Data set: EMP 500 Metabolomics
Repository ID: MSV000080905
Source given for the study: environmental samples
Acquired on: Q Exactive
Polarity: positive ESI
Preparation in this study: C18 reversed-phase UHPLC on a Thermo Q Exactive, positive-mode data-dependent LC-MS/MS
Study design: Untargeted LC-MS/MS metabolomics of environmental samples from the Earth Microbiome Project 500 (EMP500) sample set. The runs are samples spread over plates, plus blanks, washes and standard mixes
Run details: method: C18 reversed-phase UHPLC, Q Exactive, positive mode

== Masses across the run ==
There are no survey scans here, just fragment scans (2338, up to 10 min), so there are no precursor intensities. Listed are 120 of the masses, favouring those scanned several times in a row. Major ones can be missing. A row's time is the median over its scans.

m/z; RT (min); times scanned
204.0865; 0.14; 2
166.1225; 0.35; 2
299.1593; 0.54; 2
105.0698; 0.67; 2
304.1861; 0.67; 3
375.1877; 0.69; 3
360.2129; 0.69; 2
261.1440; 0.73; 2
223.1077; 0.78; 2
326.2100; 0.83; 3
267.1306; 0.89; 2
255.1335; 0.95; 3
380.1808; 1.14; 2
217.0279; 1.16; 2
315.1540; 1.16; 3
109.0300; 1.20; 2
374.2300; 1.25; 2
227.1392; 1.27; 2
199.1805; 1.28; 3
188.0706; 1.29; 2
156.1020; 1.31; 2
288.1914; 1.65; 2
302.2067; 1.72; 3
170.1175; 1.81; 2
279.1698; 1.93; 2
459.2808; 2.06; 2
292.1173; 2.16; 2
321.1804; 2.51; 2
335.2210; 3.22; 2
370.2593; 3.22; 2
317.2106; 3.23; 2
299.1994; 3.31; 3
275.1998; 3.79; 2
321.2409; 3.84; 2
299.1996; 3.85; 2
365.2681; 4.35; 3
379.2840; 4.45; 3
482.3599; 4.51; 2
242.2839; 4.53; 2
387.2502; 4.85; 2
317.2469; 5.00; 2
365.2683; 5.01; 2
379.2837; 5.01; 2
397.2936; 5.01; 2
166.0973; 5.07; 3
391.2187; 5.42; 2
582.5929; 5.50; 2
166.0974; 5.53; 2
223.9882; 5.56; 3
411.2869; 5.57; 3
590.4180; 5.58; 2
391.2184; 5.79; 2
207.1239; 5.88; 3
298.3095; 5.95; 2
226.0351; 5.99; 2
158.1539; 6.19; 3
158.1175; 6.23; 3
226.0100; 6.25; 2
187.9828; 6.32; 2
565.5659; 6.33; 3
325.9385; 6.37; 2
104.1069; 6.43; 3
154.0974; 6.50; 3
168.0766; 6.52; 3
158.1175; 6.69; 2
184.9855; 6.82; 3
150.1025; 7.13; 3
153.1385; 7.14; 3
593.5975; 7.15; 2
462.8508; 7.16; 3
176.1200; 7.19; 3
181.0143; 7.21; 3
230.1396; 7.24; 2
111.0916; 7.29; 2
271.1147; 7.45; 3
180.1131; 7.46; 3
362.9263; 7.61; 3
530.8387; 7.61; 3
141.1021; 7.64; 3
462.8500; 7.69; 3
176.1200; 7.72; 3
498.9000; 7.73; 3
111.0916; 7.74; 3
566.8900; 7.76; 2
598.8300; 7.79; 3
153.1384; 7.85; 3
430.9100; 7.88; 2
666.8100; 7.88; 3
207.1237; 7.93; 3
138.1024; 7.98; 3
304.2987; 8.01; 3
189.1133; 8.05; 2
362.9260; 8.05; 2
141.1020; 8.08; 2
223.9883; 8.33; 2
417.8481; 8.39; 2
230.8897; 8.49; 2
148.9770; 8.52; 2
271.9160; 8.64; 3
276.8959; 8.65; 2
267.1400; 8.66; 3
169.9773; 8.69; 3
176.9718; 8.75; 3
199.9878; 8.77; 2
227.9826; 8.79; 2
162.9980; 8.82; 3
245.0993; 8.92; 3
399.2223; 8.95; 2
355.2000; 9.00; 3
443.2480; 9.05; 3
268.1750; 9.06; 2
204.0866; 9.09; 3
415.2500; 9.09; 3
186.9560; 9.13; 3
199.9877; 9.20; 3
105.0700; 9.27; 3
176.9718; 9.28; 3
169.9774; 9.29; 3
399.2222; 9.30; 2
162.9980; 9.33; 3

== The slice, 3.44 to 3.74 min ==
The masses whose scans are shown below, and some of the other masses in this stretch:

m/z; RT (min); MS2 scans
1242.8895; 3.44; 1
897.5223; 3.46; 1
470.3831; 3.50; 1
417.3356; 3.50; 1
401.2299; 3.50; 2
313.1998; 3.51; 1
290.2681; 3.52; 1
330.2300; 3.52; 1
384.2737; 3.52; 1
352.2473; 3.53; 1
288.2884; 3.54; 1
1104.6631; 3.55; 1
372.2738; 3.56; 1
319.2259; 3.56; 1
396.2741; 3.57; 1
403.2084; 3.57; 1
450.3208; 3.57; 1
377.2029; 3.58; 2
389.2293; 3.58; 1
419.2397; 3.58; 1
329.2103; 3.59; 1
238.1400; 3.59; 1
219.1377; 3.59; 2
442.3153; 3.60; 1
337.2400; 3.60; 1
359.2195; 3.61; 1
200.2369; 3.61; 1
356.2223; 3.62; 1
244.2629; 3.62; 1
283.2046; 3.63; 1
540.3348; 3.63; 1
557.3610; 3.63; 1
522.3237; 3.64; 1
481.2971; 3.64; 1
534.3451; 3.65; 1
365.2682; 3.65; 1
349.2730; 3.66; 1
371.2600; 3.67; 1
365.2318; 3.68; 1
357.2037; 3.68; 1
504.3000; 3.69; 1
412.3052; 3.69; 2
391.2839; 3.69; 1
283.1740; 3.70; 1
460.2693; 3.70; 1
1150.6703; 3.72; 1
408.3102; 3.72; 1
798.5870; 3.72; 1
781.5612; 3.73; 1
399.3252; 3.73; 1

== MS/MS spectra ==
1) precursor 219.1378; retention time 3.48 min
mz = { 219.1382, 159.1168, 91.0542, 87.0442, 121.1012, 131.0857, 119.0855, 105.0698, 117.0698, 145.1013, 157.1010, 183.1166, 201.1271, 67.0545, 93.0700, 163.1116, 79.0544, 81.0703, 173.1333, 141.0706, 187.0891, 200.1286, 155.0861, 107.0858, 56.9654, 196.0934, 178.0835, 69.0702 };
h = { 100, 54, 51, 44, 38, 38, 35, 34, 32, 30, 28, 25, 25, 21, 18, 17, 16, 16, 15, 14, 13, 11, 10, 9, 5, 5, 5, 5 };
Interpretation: Composition C14H19O2+; not identified further. Estimated probability 1.00.
Fragment ions:
219.1382 precursor
201.1271 C14H17O+ (loss of H2O)
183.1166 C14H15+ (loss of 2 H2O)
173.1333 C13H17+ (loss of CH2O2)
163.1116 C11H15O+ (loss of C3H4O)
159.1168 C12H15+ (loss of C2H4O2)
157.1010 C12H13+ (loss of C2H6O2)
155.0861 C12H11+
145.1013 C11H13+ (loss of C3H6O2)
141.0706 C11H9+
131.0857 C10H11+ (loss of C4H8O2)
121.1012 C9H13+ (loss of C5H6O2)
119.0855 C9H11+
117.0698 C9H9+
107.0858 C8H11+
105.0698 C8H9+
93.0700 C7H9+
91.0542 C7H7+
87.0442 C4H7O2+
81.0703 C6H9+
79.0544 C6H7+
69.0702 C5H9+
67.0545 C5H7+

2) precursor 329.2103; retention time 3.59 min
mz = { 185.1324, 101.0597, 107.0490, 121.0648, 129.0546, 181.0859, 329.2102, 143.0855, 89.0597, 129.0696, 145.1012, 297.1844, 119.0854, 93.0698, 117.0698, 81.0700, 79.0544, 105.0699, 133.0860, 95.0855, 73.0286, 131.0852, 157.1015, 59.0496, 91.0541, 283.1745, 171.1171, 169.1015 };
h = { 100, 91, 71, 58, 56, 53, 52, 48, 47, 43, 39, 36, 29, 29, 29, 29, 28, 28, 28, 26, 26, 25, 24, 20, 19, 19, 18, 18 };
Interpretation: Composition C21H29O3+; not identified further. Estimated probability 1.00.
Fragment ions:
329.2102 precursor
297.1844 C20H25O2+ (loss of CH4O)
185.1324 C14H17+
181.0859 C10H13O3+
171.1171 C13H15+
169.1015 C13H13+
157.1015 C12H13+
145.1012 C11H13+
143.0855 C11H11+
131.0852 C10H11+
129.0696 C10H9+
129.0546 C6H9O3+
121.0648 C8H9O+
119.0854 C9H11+
117.0698 C9H9+
107.0490 C7H7O+
105.0699 C8H9+
101.0597 C5H9O2+
95.0855 C7H11+
93.0698 C7H9+
91.0541 C7H7+
81.0700 C6H9+
79.0544 C6H7+
73.0286 C3H5O2+
59.0496 C3H7O+

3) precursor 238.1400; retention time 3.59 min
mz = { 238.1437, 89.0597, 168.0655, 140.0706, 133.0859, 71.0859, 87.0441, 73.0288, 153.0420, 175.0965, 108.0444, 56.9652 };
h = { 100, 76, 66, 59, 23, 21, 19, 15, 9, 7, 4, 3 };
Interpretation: By mass alone: 133.0859 C6H13O3+, 89.0597 C4H9O2+, 87.0441 C4H7O2+, 73.0288 C3H5O2+, 71.0859 C5H11+.

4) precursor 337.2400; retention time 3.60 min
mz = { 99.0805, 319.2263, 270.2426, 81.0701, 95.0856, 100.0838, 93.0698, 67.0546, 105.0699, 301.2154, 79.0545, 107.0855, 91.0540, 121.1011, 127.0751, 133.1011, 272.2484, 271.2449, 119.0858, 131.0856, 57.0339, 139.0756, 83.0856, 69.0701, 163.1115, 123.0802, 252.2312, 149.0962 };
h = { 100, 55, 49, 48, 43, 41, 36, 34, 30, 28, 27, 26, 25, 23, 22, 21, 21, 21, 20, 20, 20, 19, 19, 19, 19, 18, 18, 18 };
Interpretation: By mass alone: 133.1011 C10H13+, 131.0856 C10H11+, 121.1011 C9H13+, 119.0858 C9H11+, 107.0855 C8H11+, 105.0699 C8H9+, 99.0805 C6H11O+, 95.0856 C7H11+, 93.0698 C7H9+, 91.0540 C7H7+, 83.0856 C6H11+, 81.0701 C6H9+, 79.0545 C6H7+, 69.0701 C5H9+, 67.0546 C5H7+, 57.0339 C3H5O+.

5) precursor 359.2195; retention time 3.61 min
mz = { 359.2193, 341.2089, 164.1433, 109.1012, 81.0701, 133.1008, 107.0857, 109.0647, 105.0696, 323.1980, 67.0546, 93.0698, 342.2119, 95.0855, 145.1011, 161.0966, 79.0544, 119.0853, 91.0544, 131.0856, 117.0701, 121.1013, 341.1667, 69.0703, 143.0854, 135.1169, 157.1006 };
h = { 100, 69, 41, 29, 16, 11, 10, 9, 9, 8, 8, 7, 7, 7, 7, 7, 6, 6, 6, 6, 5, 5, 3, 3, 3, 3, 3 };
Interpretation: Precursor loses H2O to 341.2089, 2 H2O to 323.1980. By mass alone: 164.1433 C11H18N+, 145.1011 C11H13+, 133.1008 C10H13+, 131.0856 C10H11+, 121.1013 C9H13+, 119.0853 C9H11+, 117.0701 C9H9+, 109.1012 C8H13+, 109.0647 C7H9O+, 107.0857 C8H11+, 105.0696 C8H9+, 95.0855 C7H11+, 93.0698 C7H9+, 91.0544 C7H7+, 81.0701 C6H9+, 79.0544 C6H7+, 67.0546 C5H7+.

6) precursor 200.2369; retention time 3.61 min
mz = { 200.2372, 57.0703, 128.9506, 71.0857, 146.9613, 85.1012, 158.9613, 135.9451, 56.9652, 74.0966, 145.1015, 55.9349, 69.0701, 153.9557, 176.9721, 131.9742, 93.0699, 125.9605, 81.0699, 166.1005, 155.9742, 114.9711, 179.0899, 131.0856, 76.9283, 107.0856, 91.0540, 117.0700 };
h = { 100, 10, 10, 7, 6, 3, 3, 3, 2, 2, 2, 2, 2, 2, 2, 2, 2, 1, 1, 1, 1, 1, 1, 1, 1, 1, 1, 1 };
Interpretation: Composition C13H30N+; not identified further.

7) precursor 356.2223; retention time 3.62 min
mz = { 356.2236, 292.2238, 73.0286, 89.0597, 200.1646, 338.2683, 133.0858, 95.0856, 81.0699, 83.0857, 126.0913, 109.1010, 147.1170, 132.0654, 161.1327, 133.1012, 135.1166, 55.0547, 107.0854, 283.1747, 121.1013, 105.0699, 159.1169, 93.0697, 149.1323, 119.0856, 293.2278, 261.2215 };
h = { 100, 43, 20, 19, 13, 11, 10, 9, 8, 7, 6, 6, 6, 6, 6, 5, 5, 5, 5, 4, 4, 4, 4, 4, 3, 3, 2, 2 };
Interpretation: By mass alone: 161.1327 C12H17+, 159.1169 C12H15+, 149.1323 C11H17+, 147.1170 C11H15+, 135.1166 C10H15+, 133.1012 C10H13+, 132.0654 C5H10NO3+, 126.0913 C7H12NO+, 121.1013 C9H13+, 119.0856 C9H11+, 109.1010 C8H13+, 107.0854 C8H11+, 105.0699 C8H9+, 95.0856 C7H11+, 93.0697 C7H9+, 89.0597 C4H9O2+, 83.0857 C6H11+, 81.0699 C6H9+, 73.0286 C3H5O2+, 55.0547 C4H7+.

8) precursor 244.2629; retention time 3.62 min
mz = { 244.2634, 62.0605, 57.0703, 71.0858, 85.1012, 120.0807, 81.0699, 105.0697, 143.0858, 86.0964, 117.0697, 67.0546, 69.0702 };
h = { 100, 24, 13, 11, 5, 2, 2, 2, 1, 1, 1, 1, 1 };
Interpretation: Composition C15H34NO+; not identified further. Estimated probability 1.00.
Fragment ions:
244.2634 precursor
86.0964 C5H12N+
85.1012 C6H13+
81.0699 C6H9+
71.0858 C5H11+
69.0702 C5H9+
67.0546 C5H7+
62.0605 C2H8NO+
57.0703 C4H9+

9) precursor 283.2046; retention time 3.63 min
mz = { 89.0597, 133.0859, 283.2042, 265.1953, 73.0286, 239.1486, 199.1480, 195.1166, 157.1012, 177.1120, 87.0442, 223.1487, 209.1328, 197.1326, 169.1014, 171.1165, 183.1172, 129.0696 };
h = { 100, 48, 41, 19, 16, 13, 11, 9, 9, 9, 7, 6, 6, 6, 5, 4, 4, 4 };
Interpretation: Composition C20H27O+; not identified further. A better scan would help confirm this. Much of the strong signal is not assigned to this ion.

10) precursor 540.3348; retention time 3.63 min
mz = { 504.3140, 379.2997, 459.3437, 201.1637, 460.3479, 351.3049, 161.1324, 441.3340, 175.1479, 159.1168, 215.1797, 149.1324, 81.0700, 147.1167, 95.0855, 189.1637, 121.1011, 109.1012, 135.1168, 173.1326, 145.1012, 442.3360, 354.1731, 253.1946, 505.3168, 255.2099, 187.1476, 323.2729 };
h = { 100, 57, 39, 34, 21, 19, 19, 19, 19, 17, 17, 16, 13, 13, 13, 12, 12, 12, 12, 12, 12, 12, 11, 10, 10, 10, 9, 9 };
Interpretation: Tentative composition C29H50NO6S+. A better scan would help confirm this. Estimated probability 0.80.
Fragment ions:
504.3140 C29H46NO4S+ (loss of 2 H2O)
442.3360 C25H48NO3S+ (loss of C4H2O3)
379.2997 C27H39O+
354.1731 C18H28NO4S+
351.3049 C26H39+
323.2729 C24H35+
255.2099 C19H27+
253.1946 C19H25+
215.1797 C16H23+
201.1637 C15H21+
189.1637 C14H21+
187.1476 C14H19+
175.1479 C13H19+
173.1326 C13H17+
161.1324 C12H17+
159.1168 C12H15+
149.1324 C11H17+
147.1167 C11H15+
145.1012 C11H13+
135.1168 C10H15+
121.1011 C9H13+
109.1012 C8H13+
95.0855 C7H11+
81.0700 C6H9+

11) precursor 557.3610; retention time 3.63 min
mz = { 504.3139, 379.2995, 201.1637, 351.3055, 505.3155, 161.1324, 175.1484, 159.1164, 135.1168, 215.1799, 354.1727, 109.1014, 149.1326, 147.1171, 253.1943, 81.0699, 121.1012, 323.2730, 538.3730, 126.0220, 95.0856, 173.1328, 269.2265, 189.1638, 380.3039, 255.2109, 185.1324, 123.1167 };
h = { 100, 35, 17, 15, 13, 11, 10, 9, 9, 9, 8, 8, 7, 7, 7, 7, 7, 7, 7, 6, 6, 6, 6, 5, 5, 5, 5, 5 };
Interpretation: Likely formula C29H49NO6S ([M+NH4]+, ion C29H53N2O6S+). Estimated probability 0.79.
Fragment ions:
504.3139 C29H46NO4S+ (loss of 2 H2O + NH3)
354.1727 C18H28NO4S+
351.3055 C26H39+
269.2265 C20H29+
255.2109 C19H27+
253.1943 C19H25+
215.1799 C16H23+
201.1637 C15H21+
189.1638 C14H21+
185.1324 C14H17+
175.1484 C13H19+
173.1328 C13H17+
161.1324 C12H17+
159.1164 C12H15+
149.1326 C11H17+
147.1171 C11H15+
135.1168 C10H15+
126.0220 C2H8NO3S+
123.1167 C9H15+
121.1012 C9H13+
109.1014 C8H13+
95.0856 C7H11+
81.0699 C6H9+

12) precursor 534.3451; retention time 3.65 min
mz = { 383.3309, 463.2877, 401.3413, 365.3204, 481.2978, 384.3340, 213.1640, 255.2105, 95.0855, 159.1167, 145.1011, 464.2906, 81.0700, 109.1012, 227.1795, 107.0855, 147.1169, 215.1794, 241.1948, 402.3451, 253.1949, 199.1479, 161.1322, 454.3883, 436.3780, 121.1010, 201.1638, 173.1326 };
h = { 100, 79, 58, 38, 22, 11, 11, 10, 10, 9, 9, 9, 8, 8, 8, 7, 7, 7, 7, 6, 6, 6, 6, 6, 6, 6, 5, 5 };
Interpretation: Likely formula C27H48O7S ([M+NH4]+, ion C27H52NO7S+).

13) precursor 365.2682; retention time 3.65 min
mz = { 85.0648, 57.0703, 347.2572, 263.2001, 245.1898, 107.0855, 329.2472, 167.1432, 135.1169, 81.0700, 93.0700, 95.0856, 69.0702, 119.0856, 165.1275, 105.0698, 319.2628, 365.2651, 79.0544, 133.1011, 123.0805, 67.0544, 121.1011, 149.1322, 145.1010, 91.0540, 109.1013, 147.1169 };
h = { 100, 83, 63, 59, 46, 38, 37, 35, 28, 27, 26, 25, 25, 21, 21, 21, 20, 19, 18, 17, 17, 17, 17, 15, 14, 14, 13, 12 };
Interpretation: Composition C22H37O4+; not identified further. Estimated probability 0.92.
Fragment ions:
365.2651 precursor
347.2572 C22H35O3+ (loss of H2O)
329.2472 C22H33O2+ (loss of 2 H2O)
319.2628 C21H35O2+ (loss of CH2O2)
263.2001 C17H27O2+
245.1898 C17H25O+
167.1432 C11H19O+
165.1275 C11H17O+
149.1322 C11H17+
147.1169 C11H15+
145.1010 C11H13+
135.1169 C10H15+
133.1011 C10H13+
123.0805 C8H11O+
121.1011 C9H13+
119.0856 C9H11+
109.1013 C8H13+
107.0855 C8H11+
105.0698 C8H9+
95.0856 C7H11+
93.0700 C7H9+
91.0540 C7H7+
85.0648 C5H9O+
81.0700 C6H9+
79.0544 C6H7+
69.0702 C5H9+
67.0544 C5H7+
57.0703 C4H9+

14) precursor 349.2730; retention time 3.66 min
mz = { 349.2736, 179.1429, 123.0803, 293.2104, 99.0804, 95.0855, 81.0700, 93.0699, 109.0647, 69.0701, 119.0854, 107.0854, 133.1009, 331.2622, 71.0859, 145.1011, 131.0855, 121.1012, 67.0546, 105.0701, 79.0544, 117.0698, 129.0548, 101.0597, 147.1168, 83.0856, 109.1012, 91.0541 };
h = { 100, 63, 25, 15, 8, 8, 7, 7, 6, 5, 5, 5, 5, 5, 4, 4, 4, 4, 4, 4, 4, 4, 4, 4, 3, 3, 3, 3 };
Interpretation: Composition C22H37O3+; not identified further. Estimated probability 0.98.
Fragment ions:
349.2736 precursor
331.2622 C22H35O2+ (loss of H2O)
293.2104 C18H29O3+ (loss of C4H8)
179.1429 C12H19O+
147.1168 C11H15+
145.1011 C11H13+
133.1009 C10H13+
131.0855 C10H11+
129.0548 C6H9O3+
123.0803 C8H11O+
121.1012 C9H13+
119.0854 C9H11+
117.0698 C9H9+
109.1012 C8H13+
109.0647 C7H9O+
107.0854 C8H11+
105.0701 C8H9+
101.0597 C5H9O2+
99.0804 C6H11O+
95.0855 C7H11+
93.0699 C7H9+
91.0541 C7H7+
83.0856 C6H11+
81.0700 C6H9+
79.0544 C6H7+
71.0859 C5H11+
69.0701 C5H9+
67.0546 C5H7+

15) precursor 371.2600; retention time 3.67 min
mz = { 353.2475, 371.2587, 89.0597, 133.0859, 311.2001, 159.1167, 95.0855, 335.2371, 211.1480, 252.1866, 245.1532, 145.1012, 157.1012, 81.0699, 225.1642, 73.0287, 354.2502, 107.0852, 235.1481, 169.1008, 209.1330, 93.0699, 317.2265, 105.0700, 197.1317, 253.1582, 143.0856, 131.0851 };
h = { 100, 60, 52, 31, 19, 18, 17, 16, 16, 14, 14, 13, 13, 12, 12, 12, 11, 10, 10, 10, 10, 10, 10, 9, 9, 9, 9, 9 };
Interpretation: Likely formula C24H38O5 ([M+H-2H2O]+, ion C24H35O3+). Estimated probability 0.82. Class: Steroids and steroid derivatives.
Fragment ions:
371.2587 precursor
353.2475 C24H33O2+ (loss of H2O)
335.2371 C24H31O+ (loss of 2 H2O)
317.2265 C24H29+ (loss of 3 H2O)
311.2001 C21H27O2+ (loss of C3H8O)
253.1582 C18H21O+
252.1866 C19H24+•
245.1532 C16H21O2+
225.1642 C17H21+
211.1480 C16H19+
209.1330 C16H17+
197.1317 C15H17+
169.1008 C13H13+
159.1167 C12H15+
157.1012 C12H13+
145.1012 C11H13+
143.0856 C11H11+
131.0851 C10H11+
107.0852 C8H11+
105.0700 C8H9+
95.0855 C7H11+
93.0699 C7H9+
81.0699 C6H9+
73.0287 C3H5O2+

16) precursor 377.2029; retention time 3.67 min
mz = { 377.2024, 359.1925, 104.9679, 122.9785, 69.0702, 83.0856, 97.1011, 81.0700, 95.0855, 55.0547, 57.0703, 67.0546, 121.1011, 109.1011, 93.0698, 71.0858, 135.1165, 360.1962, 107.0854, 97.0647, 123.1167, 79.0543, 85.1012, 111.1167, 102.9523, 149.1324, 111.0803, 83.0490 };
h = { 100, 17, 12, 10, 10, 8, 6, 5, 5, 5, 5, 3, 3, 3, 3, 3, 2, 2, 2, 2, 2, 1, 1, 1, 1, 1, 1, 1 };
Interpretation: Precursor loses H2O to 359.1925. By mass alone: 149.1324 C11H17+, 135.1165 C10H15+, 123.1167 C9H15+, 121.1011 C9H13+, 111.1167 C8H15+, 109.1011 C8H13+, 107.0854 C8H11+, 97.1011 C7H13+, 97.0647 C6H9O+, 95.0855 C7H11+, 93.0698 C7H9+, 85.1012 C6H13+, 83.0856 C6H11+, 81.0700 C6H9+, 79.0543 C6H7+, 71.0858 C5H11+, 69.0702 C5H9+, 67.0546 C5H7+, 57.0703 C4H9+, 55.0547 C4H7+.

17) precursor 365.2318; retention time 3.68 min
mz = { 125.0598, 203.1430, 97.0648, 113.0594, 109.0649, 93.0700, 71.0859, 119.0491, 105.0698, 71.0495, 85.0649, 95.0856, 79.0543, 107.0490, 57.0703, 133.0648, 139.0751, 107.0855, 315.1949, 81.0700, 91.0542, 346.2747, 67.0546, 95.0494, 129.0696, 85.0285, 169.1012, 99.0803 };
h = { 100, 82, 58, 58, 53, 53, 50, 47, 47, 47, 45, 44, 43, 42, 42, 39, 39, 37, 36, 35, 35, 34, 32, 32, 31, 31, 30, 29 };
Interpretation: Composition C21H33O5+; not identified further. Estimated probability 0.99.
Fragment ions:
315.1949 C20H27O3+
203.1430 C14H19O+
169.1012 C13H13+
139.0751 C8H11O2+
133.0648 C9H9O+
129.0696 C10H9+
125.0598 C7H9O2+
119.0491 C8H7O+
113.0594 C6H9O2+
109.0649 C7H9O+
107.0855 C8H11+
107.0490 C7H7O+
105.0698 C8H9+
99.0803 C6H11O+
97.0648 C6H9O+
95.0856 C7H11+
95.0494 C6H7O+
93.0700 C7H9+
91.0542 C7H7+
85.0649 C5H9O+
85.0285 C4H5O2+
81.0700 C6H9+
79.0543 C6H7+
71.0859 C5H11+
71.0495 C4H7O+
67.0546 C5H7+
57.0703 C4H9+

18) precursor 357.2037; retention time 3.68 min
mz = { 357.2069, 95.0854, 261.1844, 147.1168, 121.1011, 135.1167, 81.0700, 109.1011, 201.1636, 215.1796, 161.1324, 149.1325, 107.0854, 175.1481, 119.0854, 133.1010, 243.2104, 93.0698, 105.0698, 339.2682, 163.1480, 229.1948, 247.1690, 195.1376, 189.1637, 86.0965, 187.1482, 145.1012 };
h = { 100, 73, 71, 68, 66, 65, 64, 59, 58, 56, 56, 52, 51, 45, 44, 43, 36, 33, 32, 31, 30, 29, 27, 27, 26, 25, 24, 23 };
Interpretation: By mass alone: 163.1480 C12H19+, 161.1324 C12H17+, 149.1325 C11H17+, 147.1168 C11H15+, 145.1012 C11H13+, 135.1167 C10H15+, 133.1010 C10H13+, 121.1011 C9H13+, 119.0854 C9H11+, 109.1011 C8H13+, 107.0854 C8H11+, 105.0698 C8H9+, 95.0854 C7H11+, 93.0698 C7H9+, 86.0965 C5H12N+, 81.0700 C6H9+.

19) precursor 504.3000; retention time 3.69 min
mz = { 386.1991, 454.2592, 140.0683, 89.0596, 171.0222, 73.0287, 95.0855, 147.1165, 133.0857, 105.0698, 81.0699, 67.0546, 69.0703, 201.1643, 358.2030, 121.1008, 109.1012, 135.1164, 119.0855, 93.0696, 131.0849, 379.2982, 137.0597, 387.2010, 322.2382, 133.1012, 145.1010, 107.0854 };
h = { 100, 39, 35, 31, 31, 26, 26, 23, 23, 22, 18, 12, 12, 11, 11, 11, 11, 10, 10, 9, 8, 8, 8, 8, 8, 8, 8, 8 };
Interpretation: Likely formula C21H42O12 ([M+NH4]+, ion C21H46NO12+). A better scan would help confirm this. Estimated probability 0.87.
Fragment ions:
322.2382 C19H32NO3+
201.1643 C15H21+
147.1165 C11H15+
145.1010 C11H13+
137.0597 C8H9O2+
135.1164 C10H15+
133.1012 C10H13+
133.0857 C6H13O3+
131.0849 C10H11+
121.1008 C9H13+
119.0855 C9H11+
109.1012 C8H13+
107.0854 C8H11+
105.0698 C8H9+
95.0855 C7H11+
93.0696 C7H9+
89.0596 C4H9O2+
81.0699 C6H9+
73.0287 C3H5O2+
69.0703 C5H9+
67.0546 C5H7+

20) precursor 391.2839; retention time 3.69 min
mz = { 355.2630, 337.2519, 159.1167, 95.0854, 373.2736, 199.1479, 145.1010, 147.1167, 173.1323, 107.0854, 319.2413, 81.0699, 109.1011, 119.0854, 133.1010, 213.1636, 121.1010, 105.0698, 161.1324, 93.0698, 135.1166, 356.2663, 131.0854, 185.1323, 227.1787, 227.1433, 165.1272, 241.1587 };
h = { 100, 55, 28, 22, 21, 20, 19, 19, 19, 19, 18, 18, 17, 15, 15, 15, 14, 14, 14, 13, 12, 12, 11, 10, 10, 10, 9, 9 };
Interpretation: Composition C24H39O4+; not identified further. Estimated probability 1.00. Class: Steroids and steroid derivatives.
Fragment ions:
373.2736 C24H37O3+ (loss of H2O)
355.2630 C24H35O2+ (loss of 2 H2O)
337.2519 C24H33O+ (loss of 3 H2O)
319.2413 C24H31+
227.1787 C17H23+
213.1636 C16H21+
199.1479 C15H19+
185.1323 C14H17+
173.1323 C13H17+
165.1272 C11H17O+
161.1324 C12H17+
159.1167 C12H15+
147.1167 C11H15+
145.1010 C11H13+
135.1166 C10H15+
133.1010 C10H13+
131.0854 C10H11+
121.1010 C9H13+
119.0854 C9H11+
109.1011 C8H13+
107.0854 C8H11+
105.0698 C8H9+
95.0854 C7H11+
93.0698 C7H9+
81.0699 C6H9+

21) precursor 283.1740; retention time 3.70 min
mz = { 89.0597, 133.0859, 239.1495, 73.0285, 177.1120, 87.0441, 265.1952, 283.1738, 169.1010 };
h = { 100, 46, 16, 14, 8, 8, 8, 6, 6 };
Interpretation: [M+H]+ of C12H26O7. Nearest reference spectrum Hexaethylene glycol, OCCOCCOCCOCCOCCOCCO; the fit is partial, so an isomer is as likely.
Fragment ions:
283.1738 precursor
239.1495 C10H23O6+ (loss of C2H4O)
177.1120 C8H17O4+
133.0859 C6H13O3+
89.0597 C4H9O2+
87.0441 C4H7O2+

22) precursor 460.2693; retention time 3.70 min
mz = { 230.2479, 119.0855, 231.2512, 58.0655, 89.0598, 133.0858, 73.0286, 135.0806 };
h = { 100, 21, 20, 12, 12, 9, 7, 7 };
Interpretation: Likely formula C26H37NO6 ([M+H]+, ion C26H38NO6+). A better scan would help confirm this. Estimated probability 0.77.
Fragment ions:
230.2479 C14H32NO+
135.0806 C9H11O+
119.0855 C9H11+
73.0286 C3H5O2+
58.0655 C3H8N+

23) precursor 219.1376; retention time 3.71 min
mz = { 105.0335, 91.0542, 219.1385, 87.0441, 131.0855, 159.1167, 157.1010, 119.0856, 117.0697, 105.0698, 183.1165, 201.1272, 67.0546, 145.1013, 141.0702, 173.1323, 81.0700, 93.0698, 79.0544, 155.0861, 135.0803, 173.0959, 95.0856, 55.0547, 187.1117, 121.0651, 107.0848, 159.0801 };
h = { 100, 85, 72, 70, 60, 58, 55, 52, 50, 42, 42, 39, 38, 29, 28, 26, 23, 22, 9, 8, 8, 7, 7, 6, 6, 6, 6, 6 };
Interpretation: Composition C14H19O2+; not identified further. Estimated probability 1.00.
Fragment ions:
219.1385 precursor
201.1272 C14H17O+ (loss of H2O)
187.1117 C13H15O+ (loss of CH4O)
183.1165 C14H15+ (loss of 2 H2O)
173.1323 C13H17+ (loss of CH2O2)
173.0959 C12H13O+ (loss of C2H6O)
159.1167 C12H15+ (loss of C2H4O2)
159.0801 C11H11O+ (loss of C3H8O)
157.1010 C12H13+ (loss of C2H6O2)
155.0861 C12H11+
145.1013 C11H13+ (loss of C3H6O2)
141.0702 C11H9+
135.0803 C9H11O+ (loss of C5H8O)
131.0855 C10H11+ (loss of C4H8O2)
121.0651 C8H9O+ (loss of C6H10O)
119.0856 C9H11+
117.0697 C9H9+
107.0848 C8H11+
105.0698 C8H9+
105.0335 C7H5O+
95.0856 C7H11+
93.0698 C7H9+
91.0542 C7H7+
87.0441 C4H7O2+
81.0700 C6H9+
79.0544 C6H7+
67.0546 C5H7+
55.0547 C4H7+

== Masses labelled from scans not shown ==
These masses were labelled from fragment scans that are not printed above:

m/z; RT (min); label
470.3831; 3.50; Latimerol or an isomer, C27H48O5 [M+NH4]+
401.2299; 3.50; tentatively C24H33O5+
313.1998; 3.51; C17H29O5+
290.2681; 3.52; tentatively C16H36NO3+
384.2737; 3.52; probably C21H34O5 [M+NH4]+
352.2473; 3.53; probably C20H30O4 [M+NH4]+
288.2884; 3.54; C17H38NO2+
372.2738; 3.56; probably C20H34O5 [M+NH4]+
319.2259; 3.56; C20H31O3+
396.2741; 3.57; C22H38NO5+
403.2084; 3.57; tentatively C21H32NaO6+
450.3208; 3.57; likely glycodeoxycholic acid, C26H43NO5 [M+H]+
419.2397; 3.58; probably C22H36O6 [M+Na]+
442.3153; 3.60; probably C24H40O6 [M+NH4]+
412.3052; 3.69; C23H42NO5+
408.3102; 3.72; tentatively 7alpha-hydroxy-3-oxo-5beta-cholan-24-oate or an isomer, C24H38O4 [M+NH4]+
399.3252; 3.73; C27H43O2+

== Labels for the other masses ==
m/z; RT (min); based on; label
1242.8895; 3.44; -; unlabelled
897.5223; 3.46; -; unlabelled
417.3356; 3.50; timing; probably [M+H-2H2O]+ of the molecule that gives 470.3831 (Latimerol or an isomer)
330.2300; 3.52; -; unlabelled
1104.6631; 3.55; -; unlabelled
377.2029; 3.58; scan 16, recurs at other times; unlabelled (perhaps background, or a peak's tail)
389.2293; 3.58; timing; probably [M+Na]+ of the molecule that gives 384.2737 (C21H34O5)
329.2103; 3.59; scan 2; C21H29O3+
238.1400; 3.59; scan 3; unlabelled
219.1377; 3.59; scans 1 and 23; C14H19O2+
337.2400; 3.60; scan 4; unlabelled
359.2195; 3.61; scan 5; unlabelled
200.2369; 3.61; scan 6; probably C13H30N+
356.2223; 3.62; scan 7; unlabelled
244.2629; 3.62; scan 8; C15H34NO+
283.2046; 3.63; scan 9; probably C20H27O+ (the spectrum may be mixed)
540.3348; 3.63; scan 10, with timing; probably [M+H]+ of the molecule that gives 557.3610 (C29H49NO6S)
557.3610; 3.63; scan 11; probably C29H49NO6S [M+NH4]+
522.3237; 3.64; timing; probably [M+H-H2O]+ of the molecule that gives 557.3610 (C29H49NO6S)
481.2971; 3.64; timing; probably [M+H-2H2O]+ of the molecule that gives 534.3451 (C27H48O7S)
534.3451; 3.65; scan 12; probably C27H48O7S [M+NH4]+
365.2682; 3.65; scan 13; C22H37O4+
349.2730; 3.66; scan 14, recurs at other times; C22H37O3+ (perhaps background, or a peak's tail)
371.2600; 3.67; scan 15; probably C24H38O5 [M+H-2H2O]+
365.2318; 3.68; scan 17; C21H33O5+
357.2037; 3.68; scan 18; unlabelled
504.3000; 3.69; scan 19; probably C21H42O12 [M+NH4]+
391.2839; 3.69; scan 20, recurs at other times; C24H39O4+ (perhaps background, or a peak's tail)
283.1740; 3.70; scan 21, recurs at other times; tentatively Hexaethylene glycol or an isomer, C12H26O7 [M+H]+, usually a lab contaminant (perhaps background, or a peak's tail)
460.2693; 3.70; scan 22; probably C26H37NO6 [M+H]+
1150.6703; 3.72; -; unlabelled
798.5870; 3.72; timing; probably [2M+NH4]+ of the molecule that gives 408.3102 (tentatively 7alpha-hydroxy-3-oxo-5beta-cholan-24-oate or an isomer)
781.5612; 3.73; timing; probably [2M+H]+ of the molecule that gives 408.3102 (tentatively 7alpha-hydroxy-3-oxo-5beta-cholan-24-oate or an isomer)

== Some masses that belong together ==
- At 3.50 min, 2 masses probably come from one molecule, Latimerol or an isomer (C27H48O5): 470.3831 [M+NH4]+ and 417.3356 [M+H-2H2O]+.
- At 3.52 min, 2 masses probably come from one molecule, C21H34O5: 384.2737 [M+NH4]+ and 389.2293 [M+Na]+.
- At 3.63 min, 3 masses probably come from one molecule, C29H49NO6S: 557.3610 [M+NH4]+, 540.3348 [M+H]+ and 522.3237 [M+H-H2O]+.
- At 3.65 min, 2 masses probably come from one molecule, C27H48O7S: 534.3451 [M+NH4]+ and 481.2971 [M+H-2H2O]+.
- At 3.72 min, 3 masses probably come from one molecule, tentatively 7alpha-hydroxy-3-oxo-5beta-cholan-24-oate or an isomer (C24H38O4): 408.3102 [M+NH4]+, 781.5612 [2M+H]+ and 798.5870 [2M+NH4]+.